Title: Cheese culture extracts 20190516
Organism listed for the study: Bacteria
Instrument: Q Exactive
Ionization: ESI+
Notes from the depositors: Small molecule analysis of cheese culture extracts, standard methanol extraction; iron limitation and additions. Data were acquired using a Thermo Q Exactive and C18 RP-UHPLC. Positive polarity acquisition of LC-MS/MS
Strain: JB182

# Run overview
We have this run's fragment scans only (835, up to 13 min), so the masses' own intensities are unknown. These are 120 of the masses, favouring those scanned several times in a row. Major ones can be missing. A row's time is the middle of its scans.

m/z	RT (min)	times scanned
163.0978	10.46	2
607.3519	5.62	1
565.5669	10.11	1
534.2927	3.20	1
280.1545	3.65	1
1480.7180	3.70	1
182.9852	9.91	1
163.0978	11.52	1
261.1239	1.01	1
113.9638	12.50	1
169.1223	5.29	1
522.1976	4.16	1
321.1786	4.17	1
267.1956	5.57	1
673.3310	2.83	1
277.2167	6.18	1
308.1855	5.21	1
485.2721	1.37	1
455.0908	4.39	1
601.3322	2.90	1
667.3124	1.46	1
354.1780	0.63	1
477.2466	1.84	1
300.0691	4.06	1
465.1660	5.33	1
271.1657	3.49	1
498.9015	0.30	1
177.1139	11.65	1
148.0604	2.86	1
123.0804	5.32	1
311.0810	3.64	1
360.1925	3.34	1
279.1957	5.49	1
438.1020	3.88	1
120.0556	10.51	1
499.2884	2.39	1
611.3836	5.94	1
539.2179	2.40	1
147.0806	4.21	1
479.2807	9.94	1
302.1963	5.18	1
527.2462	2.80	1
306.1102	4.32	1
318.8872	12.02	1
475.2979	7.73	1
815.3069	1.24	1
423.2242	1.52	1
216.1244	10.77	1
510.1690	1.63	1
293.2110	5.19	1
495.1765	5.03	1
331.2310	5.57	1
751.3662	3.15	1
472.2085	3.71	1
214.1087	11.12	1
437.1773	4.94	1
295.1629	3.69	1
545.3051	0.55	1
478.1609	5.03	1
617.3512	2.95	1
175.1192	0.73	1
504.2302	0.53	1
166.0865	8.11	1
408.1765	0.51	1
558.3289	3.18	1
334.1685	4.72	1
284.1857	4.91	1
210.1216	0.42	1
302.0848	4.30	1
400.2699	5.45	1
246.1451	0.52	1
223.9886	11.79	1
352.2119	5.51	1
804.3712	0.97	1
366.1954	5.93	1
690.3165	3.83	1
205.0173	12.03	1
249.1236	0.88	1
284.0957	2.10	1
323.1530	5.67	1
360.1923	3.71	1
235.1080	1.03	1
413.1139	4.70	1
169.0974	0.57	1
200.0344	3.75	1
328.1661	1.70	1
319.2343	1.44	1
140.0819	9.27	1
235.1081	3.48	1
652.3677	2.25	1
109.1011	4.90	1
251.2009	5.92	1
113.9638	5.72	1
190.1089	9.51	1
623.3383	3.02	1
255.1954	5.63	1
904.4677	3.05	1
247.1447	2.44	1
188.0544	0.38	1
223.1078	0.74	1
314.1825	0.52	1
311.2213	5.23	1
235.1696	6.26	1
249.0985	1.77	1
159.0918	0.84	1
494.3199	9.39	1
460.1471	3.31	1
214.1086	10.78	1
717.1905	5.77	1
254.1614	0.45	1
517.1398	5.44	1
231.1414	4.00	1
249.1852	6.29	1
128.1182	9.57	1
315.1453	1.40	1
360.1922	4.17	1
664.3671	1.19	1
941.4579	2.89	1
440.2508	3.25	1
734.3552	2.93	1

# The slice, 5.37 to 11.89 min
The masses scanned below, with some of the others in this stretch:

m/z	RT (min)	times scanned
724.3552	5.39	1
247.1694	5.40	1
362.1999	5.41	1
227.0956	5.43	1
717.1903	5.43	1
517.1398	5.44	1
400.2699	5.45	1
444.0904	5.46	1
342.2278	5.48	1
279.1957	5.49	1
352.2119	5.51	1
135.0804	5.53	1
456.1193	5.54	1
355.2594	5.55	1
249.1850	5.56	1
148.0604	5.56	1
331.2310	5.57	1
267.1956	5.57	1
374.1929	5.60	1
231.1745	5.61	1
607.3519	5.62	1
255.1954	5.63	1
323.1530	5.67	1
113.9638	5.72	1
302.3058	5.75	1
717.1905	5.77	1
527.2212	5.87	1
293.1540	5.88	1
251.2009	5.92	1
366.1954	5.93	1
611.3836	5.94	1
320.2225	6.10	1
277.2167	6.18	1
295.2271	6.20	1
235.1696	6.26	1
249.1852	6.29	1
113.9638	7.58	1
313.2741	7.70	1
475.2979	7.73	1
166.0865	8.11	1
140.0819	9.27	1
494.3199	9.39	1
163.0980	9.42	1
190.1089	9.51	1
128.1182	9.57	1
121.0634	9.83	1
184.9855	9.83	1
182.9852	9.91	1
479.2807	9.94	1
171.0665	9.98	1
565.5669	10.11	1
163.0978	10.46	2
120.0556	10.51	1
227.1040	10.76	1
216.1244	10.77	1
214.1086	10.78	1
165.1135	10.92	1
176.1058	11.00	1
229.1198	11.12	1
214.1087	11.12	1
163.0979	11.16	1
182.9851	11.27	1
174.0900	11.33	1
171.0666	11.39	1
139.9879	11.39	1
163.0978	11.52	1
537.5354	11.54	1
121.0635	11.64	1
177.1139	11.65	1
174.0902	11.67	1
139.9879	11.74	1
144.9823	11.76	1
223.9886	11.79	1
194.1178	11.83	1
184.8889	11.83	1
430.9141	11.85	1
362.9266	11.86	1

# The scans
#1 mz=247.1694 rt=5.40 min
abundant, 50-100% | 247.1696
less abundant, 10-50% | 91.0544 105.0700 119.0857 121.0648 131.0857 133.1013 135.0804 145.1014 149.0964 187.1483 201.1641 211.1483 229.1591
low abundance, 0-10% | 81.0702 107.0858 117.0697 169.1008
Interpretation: Ion formula C16H23O2+; adduct and structure open.
Peak assignments: 247.1696 precursor | 229.1591 C16H21O+ (loss of H2O) | 211.1483 C16H19+ (loss of 2 H2O) | 201.1641 C15H21+ (loss of CH2O2) | 187.1483 C14H19+ (loss of C2H4O2) | 169.1008 C13H13+ | 149.0964 C10H13O+ (loss of C6H10O) | 145.1014 C11H13+ | 135.0804 C9H11O+ | 133.1013 C10H13+ | 131.0857 C10H11+ | 121.0648 C8H9O+ | 119.0857 C9H11+ | 117.0697 C9H9+ | 107.0858 C8H11+ | 105.0700 C8H9+ | 91.0544 C7H7+ | 81.0702 C6H9+

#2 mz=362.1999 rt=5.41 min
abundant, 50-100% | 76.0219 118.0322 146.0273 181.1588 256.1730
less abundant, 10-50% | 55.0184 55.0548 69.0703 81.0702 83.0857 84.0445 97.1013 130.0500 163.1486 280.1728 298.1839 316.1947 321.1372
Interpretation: Likely formula C17H31NO5S ([M+H]+, ion C17H32NO5S+). Class: Carboxylic acids and derivatives.
Peak assignments: 316.1947 C16H30NO3S+ (loss of CH2O2) | 298.1839 C16H28NO2S+ (loss of CH2O2 + H2O) | 280.1728 C16H26NOS+ | 256.1730 C14H26NOS+ | 181.1588 C12H21O+ | 163.1486 C12H19+ | 146.0273 C5H8NO2S+ | 130.0500 C5H8NO3+ | 118.0322 C4H8NOS+ | 97.1013 C7H13+ | 84.0445 C4H6NO+ | 83.0857 C6H11+ | 81.0702 C6H9+ | 76.0219 C2H6NS+ | 69.0703 C5H9+ | 55.0548 C4H7+ | 55.0184 C3H3O+
Chance of each structure for C17H31NO5S [M+H]+: CCCCCCCCCC(CC(=O)O)SCC(NC(C)=O)C(=O)O (in silico), p=0.11 | CCCCCCCCCC(O)CC(=O)SCC(NC(C)=O)C(=O)O (in silico), p=0.07 | none of these, p=0.82

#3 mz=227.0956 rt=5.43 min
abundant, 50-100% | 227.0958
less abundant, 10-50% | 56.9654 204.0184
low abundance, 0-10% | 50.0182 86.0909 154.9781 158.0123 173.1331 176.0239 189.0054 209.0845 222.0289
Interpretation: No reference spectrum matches. Formula: undetermined. Neutral losses: H2O to 209.0845.

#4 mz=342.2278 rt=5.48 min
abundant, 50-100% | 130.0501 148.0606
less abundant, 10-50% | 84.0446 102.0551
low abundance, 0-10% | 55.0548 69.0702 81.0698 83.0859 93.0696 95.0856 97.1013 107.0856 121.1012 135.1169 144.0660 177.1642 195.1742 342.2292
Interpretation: Ion formula C18H32NO5+; adduct and structure open.
Peak assignments: 342.2292 precursor | 195.1742 C13H23O+ | 177.1642 C13H21+ | 148.0606 C5H10NO4+ | 130.0501 C5H8NO3+ | 121.1012 C9H13+ | 102.0551 C4H8NO2+ | 95.0856 C7H11+ | 84.0446 C4H6NO+ | 83.0859 C6H11+ | 69.0702 C5H9+

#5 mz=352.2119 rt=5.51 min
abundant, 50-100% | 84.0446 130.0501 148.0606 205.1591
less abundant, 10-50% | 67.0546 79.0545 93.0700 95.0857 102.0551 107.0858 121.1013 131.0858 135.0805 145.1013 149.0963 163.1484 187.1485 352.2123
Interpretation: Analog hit: FA 16:3 amide of glutamic acid | [M+H]+ | delta -28.0313 | -C2H4. So [M+H]+ of C19H29NO5. Suggests C2H4 fewer (chain two carbons shorter).
Peak assignments: 352.2123 precursor | 205.1591 C14H21O+ | 187.1485 C14H19+ | 163.1484 C12H19+ | 149.0963 C10H13O+ | 148.0606 C5H10NO4+ | 145.1013 C11H13+ | 135.0805 C9H11O+ | 131.0858 C10H11+ | 130.0501 C5H8NO3+ | 121.1013 C9H13+ | 107.0858 C8H11+ | 102.0551 C4H8NO2+ | 95.0857 C7H11+ | 93.0700 C7H9+ | 84.0446 C4H6NO+ | 79.0545 C6H7+ | 67.0546 C5H7+

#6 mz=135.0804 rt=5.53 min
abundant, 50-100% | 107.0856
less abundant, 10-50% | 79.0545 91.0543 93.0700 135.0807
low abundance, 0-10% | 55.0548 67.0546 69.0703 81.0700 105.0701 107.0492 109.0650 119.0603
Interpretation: Ion formula C9H11O+; adduct and structure open.
Peak assignments: 135.0807 precursor | 109.0650 C7H9O+ (loss of C2H2) | 107.0856 C8H11+ (loss of CO) | 105.0701 C8H9+ (loss of CH2O) | 93.0700 C7H9+ (loss of C2H2O) | 91.0543 C7H7+ (loss of C2H4O) | 79.0545 C6H7+ (loss of C3H4O)

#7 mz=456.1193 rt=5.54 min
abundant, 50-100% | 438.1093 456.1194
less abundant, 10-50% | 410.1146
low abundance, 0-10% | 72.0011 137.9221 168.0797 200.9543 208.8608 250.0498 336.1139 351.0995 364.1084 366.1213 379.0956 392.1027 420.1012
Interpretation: Likely formula C25H17N3O6 ([M+H]+, ion C25H18N3O6+).
Peak assignments: 456.1194 precursor | 438.1093 C25H16N3O5+ (loss of H2O) | 410.1146 C24H16N3O4+ (loss of CH2O2) | 392.1027 C24H14N3O3+ (loss of CH2O2 + H2O) | 379.0956 C23H13N3O3+• | 364.1084 C23H14N3O2+ (loss of C2H4O4) | 336.1139 C22H14N3O+ | 250.0498 C15H8NO3+

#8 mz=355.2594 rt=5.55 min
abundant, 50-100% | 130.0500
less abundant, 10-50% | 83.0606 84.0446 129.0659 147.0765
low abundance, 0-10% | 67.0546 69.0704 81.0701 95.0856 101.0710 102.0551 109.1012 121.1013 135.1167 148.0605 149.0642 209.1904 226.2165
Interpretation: Likely formula C19H34N2O4 ([M+H]+, ion C19H35N2O4+).
Peak assignments: 209.1904 C14H25O+ | 148.0605 C5H10NO4+ | 147.0765 C5H11N2O3+ | 130.0500 C5H8NO3+ | 129.0659 C5H9N2O2+ | 121.1013 C9H13+ | 109.1012 C8H13+ | 102.0551 C4H8NO2+ | 101.0710 C4H9N2O+ | 84.0446 C4H6NO+ | 83.0606 C4H7N2+

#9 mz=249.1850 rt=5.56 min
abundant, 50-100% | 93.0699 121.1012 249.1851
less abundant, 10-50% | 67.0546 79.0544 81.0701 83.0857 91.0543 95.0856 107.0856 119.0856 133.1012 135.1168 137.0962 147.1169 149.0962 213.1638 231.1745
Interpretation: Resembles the [M+H-H2O]+ spectrum of FA 18:3;O (m/z 277.2162); the precursor differs by -C2H4. That gives C16H25O2+. Treat the relationship as a lead only.
Peak assignments: 249.1851 precursor | 231.1745 C16H23O+ (loss of H2O) | 213.1638 C16H21+ (loss of 2 H2O) | 149.0962 C10H13O+ | 147.1169 C11H15+ | 137.0962 C9H13O+ | 135.1168 C10H15+ | 133.1012 C10H13+ | 121.1012 C9H13+ | 119.0856 C9H11+ | 107.0856 C8H11+ | 95.0856 C7H11+ | 93.0699 C7H9+ | 91.0543 C7H7+ | 83.0857 C6H11+ | 81.0701 C6H9+ | 79.0544 C6H7+ | 67.0546 C5H7+

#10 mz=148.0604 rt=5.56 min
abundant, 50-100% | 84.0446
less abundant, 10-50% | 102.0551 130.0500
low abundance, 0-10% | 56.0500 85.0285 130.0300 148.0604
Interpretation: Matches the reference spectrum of glutamic acid. Formula C5H9NO4, ion [M+H]+, structure NC(CCC(=O)O)C(=O)O. Isomers are not excluded.
Peak assignments: 148.0604 precursor | 130.0500 C5H8NO3+ (loss of H2O) | 102.0551 C4H8NO2+ (loss of CH2O2) | 85.0285 C4H5O2+ (loss of CH5NO2) | 84.0446 C4H6NO+ (loss of CH2O2 + H2O) | 56.0500 C3H6N+ (loss of C2H4O4)

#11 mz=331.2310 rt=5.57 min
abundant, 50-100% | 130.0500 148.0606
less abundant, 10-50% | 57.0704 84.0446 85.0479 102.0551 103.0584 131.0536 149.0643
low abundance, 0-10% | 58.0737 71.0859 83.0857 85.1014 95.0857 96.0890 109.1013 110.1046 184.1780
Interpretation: Likely glutamate dodecanoic acid, CCCCCCCCCCCC(=O)NC(CCC(=O)O)C(=O)O or a close isomer (C17H31NO5, [M+H]+). The selected precursor is its M+1 isotope peak.

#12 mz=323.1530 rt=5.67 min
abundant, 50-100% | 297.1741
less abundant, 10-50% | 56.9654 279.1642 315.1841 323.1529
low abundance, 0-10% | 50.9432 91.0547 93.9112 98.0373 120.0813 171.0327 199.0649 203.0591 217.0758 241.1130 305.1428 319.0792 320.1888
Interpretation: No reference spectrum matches. Formula: undetermined. Neutral losses: CO2 to 279.1642. Fragments with one fitting formula: 120.0813 C8H10N+.

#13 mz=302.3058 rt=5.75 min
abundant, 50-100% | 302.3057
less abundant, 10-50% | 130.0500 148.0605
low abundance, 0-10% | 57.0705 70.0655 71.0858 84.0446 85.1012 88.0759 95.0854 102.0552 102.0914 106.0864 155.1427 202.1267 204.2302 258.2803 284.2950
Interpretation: Ion formula C18H40NO2+; adduct and structure open.
Peak assignments: 302.3057 precursor | 284.2950 C18H38NO+ (loss of H2O) | 258.2803 C16H36NO+ (loss of C2H4O) | 155.1427 C10H19O+ | 95.0854 C7H11+ | 85.1012 C6H13+ | 71.0858 C5H11+ | 57.0705 C4H9+

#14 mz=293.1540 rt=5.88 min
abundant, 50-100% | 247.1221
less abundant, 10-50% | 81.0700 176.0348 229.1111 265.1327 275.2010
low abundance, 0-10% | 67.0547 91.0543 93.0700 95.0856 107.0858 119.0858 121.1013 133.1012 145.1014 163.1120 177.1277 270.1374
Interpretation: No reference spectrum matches. Formula: undetermined. Fragments with one fitting formula: 145.1014 C11H13+, 133.1012 C10H13+, 121.1013 C9H13+, 119.0858 C9H11+, 107.0858 C8H11+, 95.0856 C7H11+, 93.0700 C7H9+, 91.0543 C7H7+, 81.0700 C6H9+, 67.0547 C5H7+.

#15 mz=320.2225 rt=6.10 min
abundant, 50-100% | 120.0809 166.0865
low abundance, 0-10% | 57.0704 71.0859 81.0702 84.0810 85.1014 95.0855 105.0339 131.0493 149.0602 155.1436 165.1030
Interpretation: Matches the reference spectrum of Phe-C10:0. Formula C19H29NO3, ion [M+H]+, structure CCCCCCCCCC(=O)NC(Cc1ccccc1)C(=O)O.
Peak assignments: 166.0865 C9H12NO2+ | 155.1436 C10H19O+ | 149.0602 C9H9O2+ | 131.0493 C9H7O+ | 120.0809 C8H10N+ phenylalanine immonium | 95.0855 C7H11+ | 85.1014 C6H13+ | 81.0702 C6H9+ | 71.0859 C5H11+ | 57.0704 C4H9+

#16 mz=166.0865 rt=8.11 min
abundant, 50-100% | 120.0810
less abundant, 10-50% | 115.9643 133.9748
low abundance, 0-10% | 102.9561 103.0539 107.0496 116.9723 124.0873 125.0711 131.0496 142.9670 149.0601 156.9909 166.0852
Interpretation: Ion formula C9H12NO2+; adduct and structure open. This scan alone may not settle the call.
Peak assignments: 166.0852 precursor | 120.0810 C8H10N+ (loss of CH2O2)
Chance of each structure for C9H11NO2 [M+H]+: Phenylalanine, NC(Cc1ccccc1)C(=O)O, p=0.16 | 3-(hydroxymethyl)-6,7-dihydro-5H-indolizin-8-one, O=C1CCCn2c(CO)ccc21, p=0.03 | none of these, p=0.81

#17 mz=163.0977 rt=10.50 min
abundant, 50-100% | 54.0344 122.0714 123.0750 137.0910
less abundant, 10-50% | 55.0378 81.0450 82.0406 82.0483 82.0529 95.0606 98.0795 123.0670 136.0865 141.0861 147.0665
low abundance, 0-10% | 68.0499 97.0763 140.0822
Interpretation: Ion formula C8H11N4+; adduct and structure open.
Peak assignments: 147.0665 C7H7N4+ (loss of CH4) | 136.0865 C7H10N3+ (loss of HCN) | 123.0670 C5H7N4+ (loss of C3H4) | 122.0714 C6H8N3+ (loss of C2H3N) | 97.0763 C5H9N2+ (loss of C3H2N2) | 95.0606 C5H7N2+ (loss of C3H4N2) | 82.0406 C3H4N3+ (loss of C5H7N) | 81.0450 C4H5N2+ (loss of C4H6N2) | 68.0499 C4H6N+ (loss of C4H5N3) | 54.0344 C3H4N+

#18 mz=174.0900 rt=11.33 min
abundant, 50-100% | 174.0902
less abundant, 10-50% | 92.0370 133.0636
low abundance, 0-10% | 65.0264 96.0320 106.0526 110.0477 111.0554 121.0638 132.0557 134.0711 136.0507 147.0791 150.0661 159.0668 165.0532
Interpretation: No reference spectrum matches. Formula: undetermined. Neutral losses: HCN to 147.0791. Fragments with one fitting formula: 132.0557 C7H6N3+.

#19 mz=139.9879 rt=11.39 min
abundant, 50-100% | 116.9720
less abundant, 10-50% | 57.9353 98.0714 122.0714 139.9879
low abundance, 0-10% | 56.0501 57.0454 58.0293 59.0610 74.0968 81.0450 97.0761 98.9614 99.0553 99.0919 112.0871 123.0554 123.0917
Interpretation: Likely nickel adduct ion: NiC4H6N2+.

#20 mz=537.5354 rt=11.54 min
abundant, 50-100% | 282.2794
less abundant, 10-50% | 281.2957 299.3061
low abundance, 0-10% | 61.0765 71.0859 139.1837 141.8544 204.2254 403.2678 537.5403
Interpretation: Tentatively N-[2-(hexadecanoylamino)ethyl]hexadecanamide, CCCCCCCCCCCCCCCC(=O)NCCNC(=O)CCCCCCCCCCCCCCC or a related isomer (C34H68N2O2, [M+H]+).
Peak assignments: 537.5403 precursor | 299.3061 C18H39N2O+ | 282.2794 C18H36NO+ | 281.2957 C18H37N2+

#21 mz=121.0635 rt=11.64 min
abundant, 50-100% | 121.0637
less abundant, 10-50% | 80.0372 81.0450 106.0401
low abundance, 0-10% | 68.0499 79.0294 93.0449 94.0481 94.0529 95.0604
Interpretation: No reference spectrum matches. Formula: undetermined. Fragments with one fitting formula: 106.0401 C5H4N3+, 93.0449 C5H5N2+, 81.0450 C4H5N2+.

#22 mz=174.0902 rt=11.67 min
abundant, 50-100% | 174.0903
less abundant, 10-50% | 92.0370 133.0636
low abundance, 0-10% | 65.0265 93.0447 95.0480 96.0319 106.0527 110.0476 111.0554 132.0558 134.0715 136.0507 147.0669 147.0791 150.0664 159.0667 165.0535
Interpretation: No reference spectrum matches. Formula: undetermined. Neutral losses: HCN to 147.0791. Fragments with one fitting formula: 132.0558 C7H6N3+.

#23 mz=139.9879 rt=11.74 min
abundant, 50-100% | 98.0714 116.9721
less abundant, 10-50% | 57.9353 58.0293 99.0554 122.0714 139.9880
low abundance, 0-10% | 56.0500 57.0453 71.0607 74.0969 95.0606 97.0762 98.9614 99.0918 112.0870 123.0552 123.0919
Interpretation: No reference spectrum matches. Formula: undetermined.

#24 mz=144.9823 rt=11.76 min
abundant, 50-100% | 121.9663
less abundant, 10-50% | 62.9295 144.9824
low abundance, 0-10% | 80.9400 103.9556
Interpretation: Likely inorganic or metal-containing ion.

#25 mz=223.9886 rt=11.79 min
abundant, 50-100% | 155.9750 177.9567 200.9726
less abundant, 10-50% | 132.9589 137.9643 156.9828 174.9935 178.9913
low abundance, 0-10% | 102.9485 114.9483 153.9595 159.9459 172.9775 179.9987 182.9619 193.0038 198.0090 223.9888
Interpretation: Likely inorganic or metal-containing ion.

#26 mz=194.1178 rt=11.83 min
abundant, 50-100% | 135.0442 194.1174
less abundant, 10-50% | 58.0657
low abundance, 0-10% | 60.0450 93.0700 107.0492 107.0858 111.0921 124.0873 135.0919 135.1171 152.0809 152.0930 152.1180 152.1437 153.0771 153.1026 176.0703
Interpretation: Tentatively (4-carboxyphenyl)methyl-trimethylazanium, C[N+](C)(C)Cc1ccc(C(=O)O)cc1 or a related isomer (C11H16NO2, [M]+).
Peak assignments: 194.1174 precursor | 135.1171 C10H15+ (loss of CHNO2) | 135.0442 C8H7O2+ (loss of C3H9N) | 107.0492 C7H7O+ (loss of C4H9NO) | 58.0657 C3H8N+
Chance of each structure for C11H16NO2 [M]+: (4-carboxyphenyl)methyl-trimethylazanium, C[N+](C)(C)Cc1ccc(C(=O)O)cc1, p=0.34 | (3-carboxyphenyl)methyl-trimethylazanium, C[N+](C)(C)Cc1cccc(C(=O)O)c1, p=0.06 | none of these, p=0.60

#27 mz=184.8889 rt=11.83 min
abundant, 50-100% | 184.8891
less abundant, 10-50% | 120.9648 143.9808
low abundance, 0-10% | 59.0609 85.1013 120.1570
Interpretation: Likely inorganic or metal-containing ion. This scan alone may not settle the call.

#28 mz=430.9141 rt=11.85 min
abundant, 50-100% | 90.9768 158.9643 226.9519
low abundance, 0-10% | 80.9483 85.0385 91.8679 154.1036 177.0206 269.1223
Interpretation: Likely salt cluster ion.

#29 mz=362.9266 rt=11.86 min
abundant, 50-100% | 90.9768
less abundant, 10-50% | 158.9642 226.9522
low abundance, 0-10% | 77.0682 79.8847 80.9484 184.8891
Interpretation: Likely salt cluster ion.

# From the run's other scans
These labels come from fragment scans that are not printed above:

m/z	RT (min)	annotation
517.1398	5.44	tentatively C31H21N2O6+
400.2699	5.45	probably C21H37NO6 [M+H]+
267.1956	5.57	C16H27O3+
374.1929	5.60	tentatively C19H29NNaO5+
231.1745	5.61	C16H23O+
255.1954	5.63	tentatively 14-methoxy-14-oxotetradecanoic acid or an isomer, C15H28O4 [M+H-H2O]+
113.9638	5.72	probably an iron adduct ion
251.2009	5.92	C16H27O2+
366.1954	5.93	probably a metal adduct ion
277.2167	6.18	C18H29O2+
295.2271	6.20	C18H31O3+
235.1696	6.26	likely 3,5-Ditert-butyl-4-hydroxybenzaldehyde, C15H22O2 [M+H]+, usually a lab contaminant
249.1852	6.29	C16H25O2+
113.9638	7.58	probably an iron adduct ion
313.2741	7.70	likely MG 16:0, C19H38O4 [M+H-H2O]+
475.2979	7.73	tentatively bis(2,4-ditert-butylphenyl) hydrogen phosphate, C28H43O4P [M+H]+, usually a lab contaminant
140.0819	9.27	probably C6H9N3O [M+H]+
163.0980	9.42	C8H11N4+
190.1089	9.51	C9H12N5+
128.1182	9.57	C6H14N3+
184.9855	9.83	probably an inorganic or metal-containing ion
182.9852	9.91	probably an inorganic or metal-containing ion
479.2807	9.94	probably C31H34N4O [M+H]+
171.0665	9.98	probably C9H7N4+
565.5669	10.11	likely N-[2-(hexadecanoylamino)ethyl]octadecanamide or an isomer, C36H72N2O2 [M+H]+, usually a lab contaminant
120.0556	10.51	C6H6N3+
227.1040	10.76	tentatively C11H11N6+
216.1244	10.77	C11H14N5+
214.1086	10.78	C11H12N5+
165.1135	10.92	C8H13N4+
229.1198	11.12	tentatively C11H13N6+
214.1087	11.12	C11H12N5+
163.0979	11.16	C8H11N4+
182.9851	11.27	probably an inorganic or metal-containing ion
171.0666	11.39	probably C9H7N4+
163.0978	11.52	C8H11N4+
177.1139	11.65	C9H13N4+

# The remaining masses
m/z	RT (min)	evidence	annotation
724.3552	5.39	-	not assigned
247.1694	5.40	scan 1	C16H23O2+
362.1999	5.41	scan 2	probably C17H31NO5S [M+H]+
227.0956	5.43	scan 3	not assigned
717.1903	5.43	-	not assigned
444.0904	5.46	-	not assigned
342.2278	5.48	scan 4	C18H32NO5+
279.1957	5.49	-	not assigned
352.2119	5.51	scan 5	probably C19H29NO5 [M+H]+
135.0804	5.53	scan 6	C9H11O+
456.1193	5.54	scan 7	probably C25H17N3O6 [M+H]+
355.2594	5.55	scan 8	probably C19H34N2O4 [M+H]+
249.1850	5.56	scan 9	C16H25O2+
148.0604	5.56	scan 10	putatively glutamic acid, C5H9NO4 [M+H]+
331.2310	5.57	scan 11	perhaps an isotope peak of C17H32NO5+
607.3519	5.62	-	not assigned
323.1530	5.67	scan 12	not assigned
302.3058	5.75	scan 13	C18H40NO2+
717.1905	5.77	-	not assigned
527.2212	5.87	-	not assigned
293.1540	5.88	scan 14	not assigned
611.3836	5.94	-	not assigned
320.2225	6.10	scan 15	putatively Phe-C10:0, C19H29NO3 [M+H]+
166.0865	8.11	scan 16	probably C9H12NO2+
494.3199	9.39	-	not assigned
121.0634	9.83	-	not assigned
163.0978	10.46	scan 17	C8H11N4+
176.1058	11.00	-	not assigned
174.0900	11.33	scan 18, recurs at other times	not assigned (perhaps background, or a peak's tail)
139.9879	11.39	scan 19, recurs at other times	probably a nickel adduct ion (perhaps background, or a peak's tail)
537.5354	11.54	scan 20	tentatively N-[2-(hexadecanoylamino)ethyl]hexadecanamide or an isomer, C34H68N2O2 [M+H]+, usually a lab contaminant
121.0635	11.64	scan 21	not assigned
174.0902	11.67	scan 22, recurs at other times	not assigned (perhaps background, or a peak's tail)
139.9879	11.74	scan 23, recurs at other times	not assigned (perhaps background, or a peak's tail)
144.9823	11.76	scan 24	probably an inorganic or metal-containing ion
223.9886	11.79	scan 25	probably an inorganic or metal-containing ion
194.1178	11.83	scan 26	tentatively (4-carboxyphenyl)methyl-trimethylazanium or an isomer, C11H16NO2 [M]+, usually a lab contaminant
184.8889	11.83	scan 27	probably an inorganic or metal-containing ion
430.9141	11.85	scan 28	probably a salt cluster ion
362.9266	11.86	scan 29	probably a salt cluster ion